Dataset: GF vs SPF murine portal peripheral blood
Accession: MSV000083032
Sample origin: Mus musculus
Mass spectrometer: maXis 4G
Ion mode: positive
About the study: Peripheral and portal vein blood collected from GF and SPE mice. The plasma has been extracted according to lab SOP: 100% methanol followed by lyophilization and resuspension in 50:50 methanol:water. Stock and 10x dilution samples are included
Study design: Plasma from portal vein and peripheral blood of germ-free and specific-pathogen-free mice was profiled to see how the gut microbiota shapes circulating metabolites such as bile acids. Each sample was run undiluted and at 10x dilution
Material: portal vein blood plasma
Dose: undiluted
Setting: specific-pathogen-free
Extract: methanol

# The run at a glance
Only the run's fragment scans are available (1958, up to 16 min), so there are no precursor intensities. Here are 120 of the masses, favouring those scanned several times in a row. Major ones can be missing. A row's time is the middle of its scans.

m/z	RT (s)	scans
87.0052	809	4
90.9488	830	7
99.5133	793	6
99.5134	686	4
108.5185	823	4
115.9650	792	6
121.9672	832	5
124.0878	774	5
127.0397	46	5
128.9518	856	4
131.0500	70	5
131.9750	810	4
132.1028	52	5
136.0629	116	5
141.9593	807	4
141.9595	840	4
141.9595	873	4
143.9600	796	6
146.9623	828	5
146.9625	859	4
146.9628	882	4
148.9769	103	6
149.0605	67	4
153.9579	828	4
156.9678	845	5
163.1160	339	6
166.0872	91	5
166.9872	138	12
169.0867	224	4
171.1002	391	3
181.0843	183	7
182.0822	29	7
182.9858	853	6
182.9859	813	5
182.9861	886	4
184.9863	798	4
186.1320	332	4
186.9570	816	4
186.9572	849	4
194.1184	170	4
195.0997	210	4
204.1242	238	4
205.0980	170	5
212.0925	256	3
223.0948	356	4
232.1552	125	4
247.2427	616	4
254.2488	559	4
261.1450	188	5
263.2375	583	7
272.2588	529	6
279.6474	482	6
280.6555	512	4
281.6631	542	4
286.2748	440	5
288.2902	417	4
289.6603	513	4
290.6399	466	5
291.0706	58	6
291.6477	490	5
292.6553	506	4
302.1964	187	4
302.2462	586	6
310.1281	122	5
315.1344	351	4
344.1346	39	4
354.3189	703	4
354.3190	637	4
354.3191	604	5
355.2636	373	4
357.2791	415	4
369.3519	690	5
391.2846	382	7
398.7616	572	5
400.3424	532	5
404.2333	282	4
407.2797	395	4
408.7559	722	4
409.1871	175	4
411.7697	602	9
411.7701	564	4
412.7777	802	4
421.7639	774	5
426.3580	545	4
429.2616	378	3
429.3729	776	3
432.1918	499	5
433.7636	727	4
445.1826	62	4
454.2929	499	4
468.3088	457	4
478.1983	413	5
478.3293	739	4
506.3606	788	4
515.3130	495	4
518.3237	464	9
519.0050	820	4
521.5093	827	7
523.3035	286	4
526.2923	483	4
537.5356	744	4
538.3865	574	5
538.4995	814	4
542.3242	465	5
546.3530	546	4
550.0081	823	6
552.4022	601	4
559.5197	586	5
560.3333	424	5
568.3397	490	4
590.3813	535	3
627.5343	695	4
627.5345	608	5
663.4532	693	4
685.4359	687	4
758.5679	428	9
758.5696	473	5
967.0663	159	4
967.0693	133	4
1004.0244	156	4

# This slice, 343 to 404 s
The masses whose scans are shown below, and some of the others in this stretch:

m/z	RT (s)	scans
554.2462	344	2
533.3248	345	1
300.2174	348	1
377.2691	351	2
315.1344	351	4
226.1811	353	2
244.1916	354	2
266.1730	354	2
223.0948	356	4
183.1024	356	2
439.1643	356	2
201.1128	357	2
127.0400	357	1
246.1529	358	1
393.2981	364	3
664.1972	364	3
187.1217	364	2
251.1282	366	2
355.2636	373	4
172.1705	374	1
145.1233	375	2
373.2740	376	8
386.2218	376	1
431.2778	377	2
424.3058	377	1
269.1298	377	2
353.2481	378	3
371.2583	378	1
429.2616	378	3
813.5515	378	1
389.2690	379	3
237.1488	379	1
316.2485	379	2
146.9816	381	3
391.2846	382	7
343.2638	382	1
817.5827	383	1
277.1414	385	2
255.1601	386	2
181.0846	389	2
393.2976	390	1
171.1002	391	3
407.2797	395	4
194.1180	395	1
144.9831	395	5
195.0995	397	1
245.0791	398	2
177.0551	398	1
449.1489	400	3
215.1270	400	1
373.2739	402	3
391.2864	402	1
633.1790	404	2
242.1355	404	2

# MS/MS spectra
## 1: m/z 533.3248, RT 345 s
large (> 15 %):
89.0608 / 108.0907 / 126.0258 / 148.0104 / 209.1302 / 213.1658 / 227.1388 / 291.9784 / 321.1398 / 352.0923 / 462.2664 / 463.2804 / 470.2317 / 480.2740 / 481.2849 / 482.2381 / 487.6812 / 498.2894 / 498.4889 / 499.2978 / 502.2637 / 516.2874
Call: [M+NH4]+ of C26H45NO7S: Taurocholic acid, CC(CCC(=O)NCCS(=O)(=O)O)C1CCC2C3C(O)CC4CC(O)CCC4(C)C3CC(O)C12C, or an isomer much like it. Likely class: Steroids and steroid derivatives.
Assigned peaks: 499.2978 C26H45NO6S+•; 498.2894 C26H44NO6S+ (loss of H2O + NH3); 463.2804 C26H41NO4S+•; 321.1398 C14H25O6S+; 213.1658 C16H21+; 209.1302 C11H17N2O2+; 148.0104 C7H4N2S+•; 126.0258 C5H6N2S+•
Candidates for C26H45NO7S [M+NH4]+, with the chance of each: Taurocholic acid, CC(CCC(=O)NCCS(=O)(=O)O)C1CCC2C3C(O)CC4CC(O)CCC4(C)C3CC(O)C12C, p=48%; CC(CCC(=O)NCCS(=O)(=O)O)C1CCC2C3(O)CCC4CC(O)CCC4(C)C3CC(O)C12C, p=24%; CC(CCC(=O)NCCS(=O)(=O)O)C1CCC2(O)C3C(O)CC4CC(O)CCC4(C)C3CCC12C, p=5%; CC(CCC(=O)NCCS(=O)(=O)O)C1CCC2C3CC(O)C4CC(O)CCC4(C)C3CC(O)C12C, p=3%; CC1CC(O)CC2CC(O)C3C(CC(O)C4(C)C(C(C)CCC(=O)NCCS(=O)(=O)O)CCC34)C12, p=3%; none of these, p=17%

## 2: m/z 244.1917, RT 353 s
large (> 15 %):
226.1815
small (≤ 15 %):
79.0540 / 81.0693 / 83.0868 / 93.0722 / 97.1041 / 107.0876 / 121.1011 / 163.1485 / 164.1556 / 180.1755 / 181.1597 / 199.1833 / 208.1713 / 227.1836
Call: C13H26NO3+; most likely C13H25NO3 as [M+H]+. No structure assigned. Likely class: Fatty Acyls.
Assigned peaks: 226.1815 C13H24NO2+ (loss of H2O); 208.1713 C13H22NO+ (loss of 2 H2O); 180.1755 C12H22N+ (loss of CH2O2 + H2O); 163.1485 C12H19+
Candidates for C13H25NO3 [M+H]+, with the chance of each: 13-amino-13-oxotridecanoic acid, NC(=O)CCCCCCCCCCCC(=O)O (in silico), p=21%; none of these, p=79%

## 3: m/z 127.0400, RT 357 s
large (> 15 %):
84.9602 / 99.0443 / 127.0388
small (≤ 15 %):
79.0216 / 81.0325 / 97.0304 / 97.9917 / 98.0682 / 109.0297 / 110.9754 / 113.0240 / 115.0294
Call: Ion formula C6H7O3+; adduct and structure open.
Assigned peaks: 127.0388 precursor; 99.0443 C5H7O2+ (loss of CO)

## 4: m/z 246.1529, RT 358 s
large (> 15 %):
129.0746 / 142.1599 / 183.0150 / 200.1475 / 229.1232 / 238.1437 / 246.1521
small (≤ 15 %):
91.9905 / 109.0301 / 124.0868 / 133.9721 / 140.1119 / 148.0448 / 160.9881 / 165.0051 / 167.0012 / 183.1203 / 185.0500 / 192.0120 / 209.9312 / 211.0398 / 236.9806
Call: Neutral losses: CH2O2 to 200.1475. Fragments with one fitting formula: 142.1599 C9H20N+.

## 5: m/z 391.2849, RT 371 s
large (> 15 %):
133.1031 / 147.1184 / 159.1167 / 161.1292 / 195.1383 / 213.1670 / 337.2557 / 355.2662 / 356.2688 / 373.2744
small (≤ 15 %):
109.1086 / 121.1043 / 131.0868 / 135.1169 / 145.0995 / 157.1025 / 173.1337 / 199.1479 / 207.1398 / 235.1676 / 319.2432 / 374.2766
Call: Ion formula C24H39O4+; adduct and structure open. Likely class: Steroids and steroid derivatives.
Assigned peaks: 373.2744 C24H37O3+ (loss of H2O); 355.2662 C24H35O2+ (loss of 2 H2O); 337.2557 C24H33O+ (loss of 3 H2O); 319.2432 C24H31+; 207.1398 C13H19O2+ (loss of C11H20O2); 195.1383 C12H19O2+ (loss of C12H20O2); 173.1337 C13H17+; 157.1025 C12H13+; 147.1184 C11H15+; 135.1169 C10H15+; 133.1031 C10H13+; 131.0868 C10H11+

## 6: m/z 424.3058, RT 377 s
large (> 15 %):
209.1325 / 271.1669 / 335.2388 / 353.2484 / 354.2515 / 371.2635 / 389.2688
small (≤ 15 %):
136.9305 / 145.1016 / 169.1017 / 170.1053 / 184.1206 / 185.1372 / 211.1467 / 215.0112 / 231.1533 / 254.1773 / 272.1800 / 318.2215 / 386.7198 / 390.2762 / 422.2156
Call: Ion formula C24H42NO5+; adduct and structure open. Likely class: Steroids and steroid derivatives.
Assigned peaks: 389.2688 C24H37O4+ (loss of H2O + NH3); 353.2484 C24H33O2+; 335.2388 C24H31O+; 254.1773 C14H24NO3+ (loss of C10H18O2); 209.1325 C16H17+; 169.1017 C13H13+; 145.1016 C11H13+
Candidates for C24H38O5 [M+NH4]+, with the chance of each: 7-Ketodeoxycholic acid, CC(CCC(=O)O)C1CCC2C3C(=O)CC4CC(O)CCC4(C)C3CC(O)C12C, p=26%; 3-alpha-7-beta-12-keto, CC(CCC(=O)O)C1CCC2C3C(O)CC4CC(O)CCC4(C)C3CC(=O)C12C, p=10%; 3beta,7alpha,12alpha-Trihydroxychol-5-en-24-oic Acid, CC(CCC(=O)O)C1CCC2C3C(O)C=C4CC(O)CCC4(C)C3CC(O)C12C, p=5%; 3-Dehydrocholic acid, CC(CCC(=O)O)C1CCC2C3C(O)CC4CC(=O)CCC4(C)C3CC(O)C12C, p=4%; none of these, p=55%

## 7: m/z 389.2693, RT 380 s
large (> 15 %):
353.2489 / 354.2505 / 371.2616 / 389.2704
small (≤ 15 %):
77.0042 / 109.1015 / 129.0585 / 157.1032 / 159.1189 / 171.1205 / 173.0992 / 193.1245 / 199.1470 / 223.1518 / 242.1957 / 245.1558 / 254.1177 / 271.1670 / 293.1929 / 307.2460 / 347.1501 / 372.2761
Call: Ion formula C24H37O4+; adduct and structure open. Likely class: Steroids and steroid derivatives.
Assigned peaks: 389.2704 precursor; 371.2616 C24H35O3+ (loss of H2O); 353.2489 C24H33O2+ (loss of 2 H2O); 307.2460 C23H31+; 293.1929 C21H25O+; 245.1558 C16H21O2+ (loss of C8H16O2); 193.1245 C12H17O2+ (loss of C12H20O2); 159.1189 C12H15+; 157.1032 C12H13+; 109.1015 C8H13+
Candidates, with the chance of each: 3,12-Diketocholanic acid, CC(CCC(=O)O)C1CCC2C3CCC4CC(=O)CCC4(C)C3CC(=O)C12C as [M+H]+, p=10%; 3beta,7alpha,12alpha-Trihydroxychol-5-en-24-oic Acid, CC(CCC(=O)O)C1CCC2C3C(O)C=C4CC(O)CCC4(C)C3CC(O)C12C as [M+H-H2O]+, p=3%; none of these, p=87%

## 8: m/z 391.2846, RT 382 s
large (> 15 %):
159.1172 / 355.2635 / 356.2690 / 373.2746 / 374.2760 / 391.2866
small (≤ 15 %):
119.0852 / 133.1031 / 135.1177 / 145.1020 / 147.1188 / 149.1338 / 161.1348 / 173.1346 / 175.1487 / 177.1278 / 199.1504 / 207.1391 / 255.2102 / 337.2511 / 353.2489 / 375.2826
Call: Ion formula C24H39O4+; adduct and structure open. Likely class: Steroids and steroid derivatives.
Assigned peaks: 391.2866 precursor; 373.2746 C24H37O3+ (loss of H2O); 355.2635 C24H35O2+ (loss of 2 H2O); 207.1391 C13H19O2+ (loss of C11H20O2); 199.1504 C15H19+ (loss of C9H20O4); 173.1346 C13H17+; 159.1172 C12H15+; 147.1188 C11H15+; 145.1020 C11H13+; 135.1177 C10H15+

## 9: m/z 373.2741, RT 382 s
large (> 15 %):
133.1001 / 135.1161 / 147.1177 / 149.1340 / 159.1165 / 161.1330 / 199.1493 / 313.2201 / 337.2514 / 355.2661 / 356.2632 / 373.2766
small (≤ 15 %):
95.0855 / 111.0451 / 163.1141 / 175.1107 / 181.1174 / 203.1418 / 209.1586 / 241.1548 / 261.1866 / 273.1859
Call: Ion formula C24H37O3+; adduct and structure open. Likely class: Steroids and steroid derivatives.
Assigned peaks: 373.2766 precursor; 355.2661 C24H35O2+ (loss of H2O); 313.2201 C21H29O2+ (loss of C3H8O); 273.1859 C18H25O2+ (loss of C6H12O); 261.1866 C17H25O2+ (loss of C7H12O); 199.1493 C15H19+ (loss of C9H18O3); 161.1330 C12H17+; 149.1340 C11H17+; 147.1177 C11H15+; 111.0451 C6H7O2+; 95.0855 C7H11+

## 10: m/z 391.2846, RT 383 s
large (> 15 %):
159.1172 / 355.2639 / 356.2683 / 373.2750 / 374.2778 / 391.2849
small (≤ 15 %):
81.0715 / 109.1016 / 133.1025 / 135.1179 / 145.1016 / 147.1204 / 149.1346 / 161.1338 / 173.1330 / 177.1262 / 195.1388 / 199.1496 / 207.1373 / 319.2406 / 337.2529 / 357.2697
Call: Ion formula C24H39O4+; adduct and structure open. Likely class: Steroids and steroid derivatives.
Assigned peaks: 391.2849 precursor; 373.2750 C24H37O3+ (loss of H2O); 355.2639 C24H35O2+ (loss of 2 H2O); 337.2529 C24H33O+ (loss of 3 H2O); 199.1496 C15H19+ (loss of C9H20O4); 173.1330 C13H17+; 161.1338 C12H17+; 159.1172 C12H15+; 145.1016 C11H13+; 135.1179 C10H15+; 133.1025 C10H13+

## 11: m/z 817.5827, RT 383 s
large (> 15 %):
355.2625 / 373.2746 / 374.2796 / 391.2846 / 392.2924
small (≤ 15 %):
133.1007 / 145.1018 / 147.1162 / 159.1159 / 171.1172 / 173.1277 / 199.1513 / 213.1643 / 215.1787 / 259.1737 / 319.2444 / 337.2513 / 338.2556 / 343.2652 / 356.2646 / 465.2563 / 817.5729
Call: Ion formula C48H81O10+; adduct and structure open. Likely class: Steroids and steroid derivatives.
Assigned peaks: 392.2924 C24H40O4+•; 391.2846 C24H39O4+; 373.2746 C24H37O3+; 343.2652 C23H35O2+; 319.2444 C24H31+; 213.1643 C16H21+; 171.1172 C13H15+; 145.1018 C11H13+

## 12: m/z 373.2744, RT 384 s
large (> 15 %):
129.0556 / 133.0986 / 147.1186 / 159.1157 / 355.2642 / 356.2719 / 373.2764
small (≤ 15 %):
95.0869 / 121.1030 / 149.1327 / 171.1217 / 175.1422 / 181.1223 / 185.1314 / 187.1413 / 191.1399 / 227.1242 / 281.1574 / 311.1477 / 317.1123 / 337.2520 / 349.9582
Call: Ion formula C24H37O3+; adduct and structure open.
Assigned peaks: 373.2764 precursor; 356.2719 C24H36O2+•; 355.2642 C24H35O2+ (loss of H2O); 181.1223 C11H17O2+ (loss of C13H20O); 149.1327 C11H17+; 147.1186 C11H15+; 129.0556 C6H9O3+; 121.1030 C9H13+; 95.0869 C7H11+

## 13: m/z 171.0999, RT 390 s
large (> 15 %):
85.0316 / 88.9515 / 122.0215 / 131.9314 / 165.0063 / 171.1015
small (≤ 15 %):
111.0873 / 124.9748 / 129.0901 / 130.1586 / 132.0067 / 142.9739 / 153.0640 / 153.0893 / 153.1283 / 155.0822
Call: Neutral losses: H2O to 153.0893, C2H2O to 129.0901.

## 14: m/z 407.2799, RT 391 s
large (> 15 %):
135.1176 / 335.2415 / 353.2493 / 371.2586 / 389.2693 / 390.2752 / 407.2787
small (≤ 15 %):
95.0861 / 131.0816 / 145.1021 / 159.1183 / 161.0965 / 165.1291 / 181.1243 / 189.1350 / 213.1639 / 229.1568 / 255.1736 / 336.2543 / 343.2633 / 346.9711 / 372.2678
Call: Ion formula C24H39O5+; adduct and structure open.
Assigned peaks: 407.2787 precursor; 389.2693 C24H37O4+ (loss of H2O); 372.2678 C24H36O3+•; 371.2586 C24H35O3+ (loss of 2 H2O); 353.2493 C24H33O2+ (loss of 3 H2O); 343.2633 C23H35O2+ (loss of CH2O2 + H2O); 213.1639 C16H21+ (loss of C8H18O5); 181.1243 C11H17O2+; 165.1291 C11H17O+; 161.0965 C11H13O+; 159.1183 C12H15+; 145.1021 C11H13+; 135.1176 C10H15+; 95.0861 C7H11+

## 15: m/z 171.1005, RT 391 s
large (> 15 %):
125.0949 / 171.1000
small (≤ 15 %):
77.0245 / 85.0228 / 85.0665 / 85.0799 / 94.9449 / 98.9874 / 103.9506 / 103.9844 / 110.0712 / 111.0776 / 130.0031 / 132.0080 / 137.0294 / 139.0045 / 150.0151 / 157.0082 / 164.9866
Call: Neutral losses: CH2O2 to 125.0949. Fragments with one fitting formula: 77.0245 C2H5O3+.

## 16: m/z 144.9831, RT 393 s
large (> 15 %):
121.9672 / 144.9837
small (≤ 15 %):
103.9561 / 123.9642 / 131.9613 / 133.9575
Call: Probably not a sample metabolite as such: chromium adduct ion, CrC2H7NO3+. A better scan would help confirm this.

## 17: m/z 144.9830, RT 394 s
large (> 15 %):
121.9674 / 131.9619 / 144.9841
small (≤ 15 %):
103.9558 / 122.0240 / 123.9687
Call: Probably not a sample metabolite as such: chromium adduct ion, CrC2H7NO3+. A better scan would help confirm this.

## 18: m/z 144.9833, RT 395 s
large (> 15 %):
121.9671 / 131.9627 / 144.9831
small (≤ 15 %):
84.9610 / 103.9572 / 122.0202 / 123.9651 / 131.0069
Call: Probably not a sample metabolite as such: chromium adduct ion, CrC2H7NO3+.

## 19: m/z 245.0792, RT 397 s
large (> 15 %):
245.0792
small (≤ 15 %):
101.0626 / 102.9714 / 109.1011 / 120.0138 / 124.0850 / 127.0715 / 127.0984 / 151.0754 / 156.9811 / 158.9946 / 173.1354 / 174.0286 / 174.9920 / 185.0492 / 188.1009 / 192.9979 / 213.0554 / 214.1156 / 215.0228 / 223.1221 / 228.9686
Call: Neutral losses: CH4O to 213.0554. Fragments with one fitting formula: 127.0984 C5H11N4+, 109.1011 C8H13+.

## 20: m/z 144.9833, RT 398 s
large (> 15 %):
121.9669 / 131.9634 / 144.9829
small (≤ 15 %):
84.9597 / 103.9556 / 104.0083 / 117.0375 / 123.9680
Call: Probably not a sample metabolite as such: chromium adduct ion, CrC2H7NO3+. A better scan would help confirm this.

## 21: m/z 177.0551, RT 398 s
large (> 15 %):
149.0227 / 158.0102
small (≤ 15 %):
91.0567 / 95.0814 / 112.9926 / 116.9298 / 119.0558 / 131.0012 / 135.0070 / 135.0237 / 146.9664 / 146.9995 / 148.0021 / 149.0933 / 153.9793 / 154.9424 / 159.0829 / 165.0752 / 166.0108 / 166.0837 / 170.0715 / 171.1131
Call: Ion formula probably C10H9O3+. The call may need more than this one scan. Some main peaks are unassigned, so the spectrum may be mixed.

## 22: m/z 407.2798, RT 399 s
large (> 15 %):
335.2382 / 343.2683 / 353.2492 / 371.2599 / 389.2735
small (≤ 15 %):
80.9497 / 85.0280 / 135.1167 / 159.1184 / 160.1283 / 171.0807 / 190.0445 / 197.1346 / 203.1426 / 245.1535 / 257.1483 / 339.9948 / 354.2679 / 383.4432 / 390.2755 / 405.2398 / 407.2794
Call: [M+H]+ of C24H38O5; a weak lead is CC(CCC(=O)O)C1CCC2C3C(=O)C(O)C4CC(O)CCC4(C)C3CCC12C or something close to it.
Assigned peaks: 407.2794 precursor; 389.2735 C24H37O4+ (loss of H2O); 371.2599 C24H35O3+ (loss of 2 H2O); 353.2492 C24H33O2+ (loss of 3 H2O); 335.2382 C24H31O+; 197.1346 C15H17+; 171.0807 C12H11O+; 159.1184 C12H15+; 135.1167 C10H15+; 85.0280 C4H5O2+
Candidates for C24H38O5 [M+H]+, with the chance of each: CC(CCC(=O)O)C1CCC2C3C(=O)C(O)C4CC(O)CCC4(C)C3CCC12C, p=9%; 3alpha,9alpha-Dihydroxy-11-oxo-5beta-cholan-24-oic Acid, CC(CCC(=O)O)C1CCC2C3CCC4CC(O)CCC4(C)C3(O)C(=O)CC12C, p=7%; 3alpha,12beta-Dihydroxy-11-oxo-5beta-cholan-24-oic Acid, CC(CCC(=O)O)C1CCC2C3CCC4CC(O)CCC4(C)C3C(=O)C(O)C12C, p=3%; none of these, p=81%

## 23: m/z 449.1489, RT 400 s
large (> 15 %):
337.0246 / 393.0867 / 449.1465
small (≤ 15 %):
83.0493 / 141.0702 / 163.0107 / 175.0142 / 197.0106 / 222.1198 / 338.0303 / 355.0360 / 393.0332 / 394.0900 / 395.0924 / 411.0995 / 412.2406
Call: Neutral losses: C4H8 to 393.0867. Formula candidates: C20H25N4O6S+ 0.10.

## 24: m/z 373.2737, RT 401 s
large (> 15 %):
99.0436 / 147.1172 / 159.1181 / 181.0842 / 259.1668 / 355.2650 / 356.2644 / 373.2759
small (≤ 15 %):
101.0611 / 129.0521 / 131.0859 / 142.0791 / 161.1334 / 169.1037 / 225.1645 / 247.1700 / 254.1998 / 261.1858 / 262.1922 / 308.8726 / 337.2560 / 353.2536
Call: [M+H-2H2O]+ of C24H40O5: cholic acid, CC(CCC(=O)O)C1CCC2C3C(O)CC4CC(O)CCC4(C)C3CC(O)C12C, or an isomer much like it. Likely class: Steroids and steroid derivatives.
Assigned peaks: 373.2759 precursor; 355.2650 C24H35O2+ (loss of H2O); 337.2560 C24H33O+ (loss of 2 H2O); 261.1858 C17H25O2+ (loss of C7H12O); 247.1700 C16H23O2+ (loss of C8H14O); 225.1645 C17H21+ (loss of C7H16O3); 161.1334 C12H17+; 159.1181 C12H15+; 147.1172 C11H15+; 142.0791 C11H10+•; 131.0859 C10H11+; 101.0611 C5H9O2+
Candidates for C24H40O5 [M+H-2H2O]+, with the chance of each: cholic acid, CC(CCC(=O)O)C1CCC2C3C(O)CC4CC(O)CCC4(C)C3CC(O)C12C, p=48%; avicholic acid, CC(CCC(=O)O)C1C(O)CC2C3C(O)CC4CC(O)CCC4(C)C3CCC21C, p=3%; 1,3,12-Trihydroxycholan-24-oic acid, CC(CCC(=O)O)C1CCC2C3CCC4CC(O)CC(O)C4(C)C3CC(O)C12C, p=3%; Cygnocholic acid, CC(CCC(=O)O)C1CC(O)C2C3C(O)CC4CC(O)CCC4(C)C3CCC12C, p=3%; none of these, p=43%

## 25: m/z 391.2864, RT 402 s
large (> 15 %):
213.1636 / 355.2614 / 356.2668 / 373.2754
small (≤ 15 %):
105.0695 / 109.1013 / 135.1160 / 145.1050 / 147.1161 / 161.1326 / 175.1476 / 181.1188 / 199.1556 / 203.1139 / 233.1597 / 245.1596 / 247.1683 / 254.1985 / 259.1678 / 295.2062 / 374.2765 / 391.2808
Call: Appears at about the same time as scan 24, and together they fit one molecule, C24H40O5, as [M+H-2H2O]+ there and [M+H-H2O]+ here. So this ion is probably C24H39O4+.

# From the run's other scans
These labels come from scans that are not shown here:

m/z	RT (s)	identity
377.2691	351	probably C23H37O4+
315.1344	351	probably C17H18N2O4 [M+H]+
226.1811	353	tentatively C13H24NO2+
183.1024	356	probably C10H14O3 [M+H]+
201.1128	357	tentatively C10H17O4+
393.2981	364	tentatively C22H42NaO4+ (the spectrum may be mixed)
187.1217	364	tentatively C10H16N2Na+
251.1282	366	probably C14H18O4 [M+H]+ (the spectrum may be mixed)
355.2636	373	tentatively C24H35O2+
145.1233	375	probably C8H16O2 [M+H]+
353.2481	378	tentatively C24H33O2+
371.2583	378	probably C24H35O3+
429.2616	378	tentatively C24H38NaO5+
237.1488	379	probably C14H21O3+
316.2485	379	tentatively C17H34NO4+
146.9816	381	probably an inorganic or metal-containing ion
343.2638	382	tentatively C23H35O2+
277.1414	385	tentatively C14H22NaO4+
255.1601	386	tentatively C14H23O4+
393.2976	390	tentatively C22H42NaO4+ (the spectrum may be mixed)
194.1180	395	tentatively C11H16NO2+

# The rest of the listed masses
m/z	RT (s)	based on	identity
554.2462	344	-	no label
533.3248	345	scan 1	Taurocholic acid or an isomer, C26H45NO7S [M+NH4]+
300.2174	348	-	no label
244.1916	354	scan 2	probably C13H25NO3 [M+H]+
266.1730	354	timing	probably [M+Na]+ of the molecule that gives 244.1916 (C13H25NO3)
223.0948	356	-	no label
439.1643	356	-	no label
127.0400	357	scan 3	C6H7O3+
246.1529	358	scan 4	no label
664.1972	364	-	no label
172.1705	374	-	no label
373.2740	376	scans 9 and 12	C24H37O3+
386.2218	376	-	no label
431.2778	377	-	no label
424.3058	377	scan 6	C24H42NO5+
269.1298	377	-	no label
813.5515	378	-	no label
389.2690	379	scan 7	C24H37O4+
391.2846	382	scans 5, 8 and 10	C24H39O4+
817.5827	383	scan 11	C48H81O10+
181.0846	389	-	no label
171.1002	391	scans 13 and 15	no label
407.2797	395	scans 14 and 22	tentatively CC(CCC(=O)O)C1CCC2C3C(=O)C(O)C4CC(O)CCC4(C)C3CCC12C or an isomer, C24H38O5 [M+H]+
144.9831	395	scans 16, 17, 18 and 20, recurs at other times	probably a chromium adduct ion (perhaps background, or a peak's tail)
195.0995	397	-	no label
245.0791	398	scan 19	no label
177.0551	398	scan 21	tentatively C10H9O3+ (the spectrum may be mixed)
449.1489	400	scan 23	no label
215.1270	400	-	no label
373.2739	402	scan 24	cholic acid or an isomer, C24H40O5 [M+H-2H2O]+
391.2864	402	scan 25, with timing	probably [M+H-H2O]+ of the molecule that gives 373.2739 (cholic acid or an isomer)
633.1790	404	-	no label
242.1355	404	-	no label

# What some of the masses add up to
- At 354 s, 2 masses probably come from one molecule, C13H25NO3: 244.1916 [M+H]+ and 266.1730 [M+Na]+.
- At 402 s, 2 masses probably come from one molecule, cholic acid or an isomer (C24H40O5): 373.2739 [M+H-2H2O]+ and 391.2864 [M+H-H2O]+.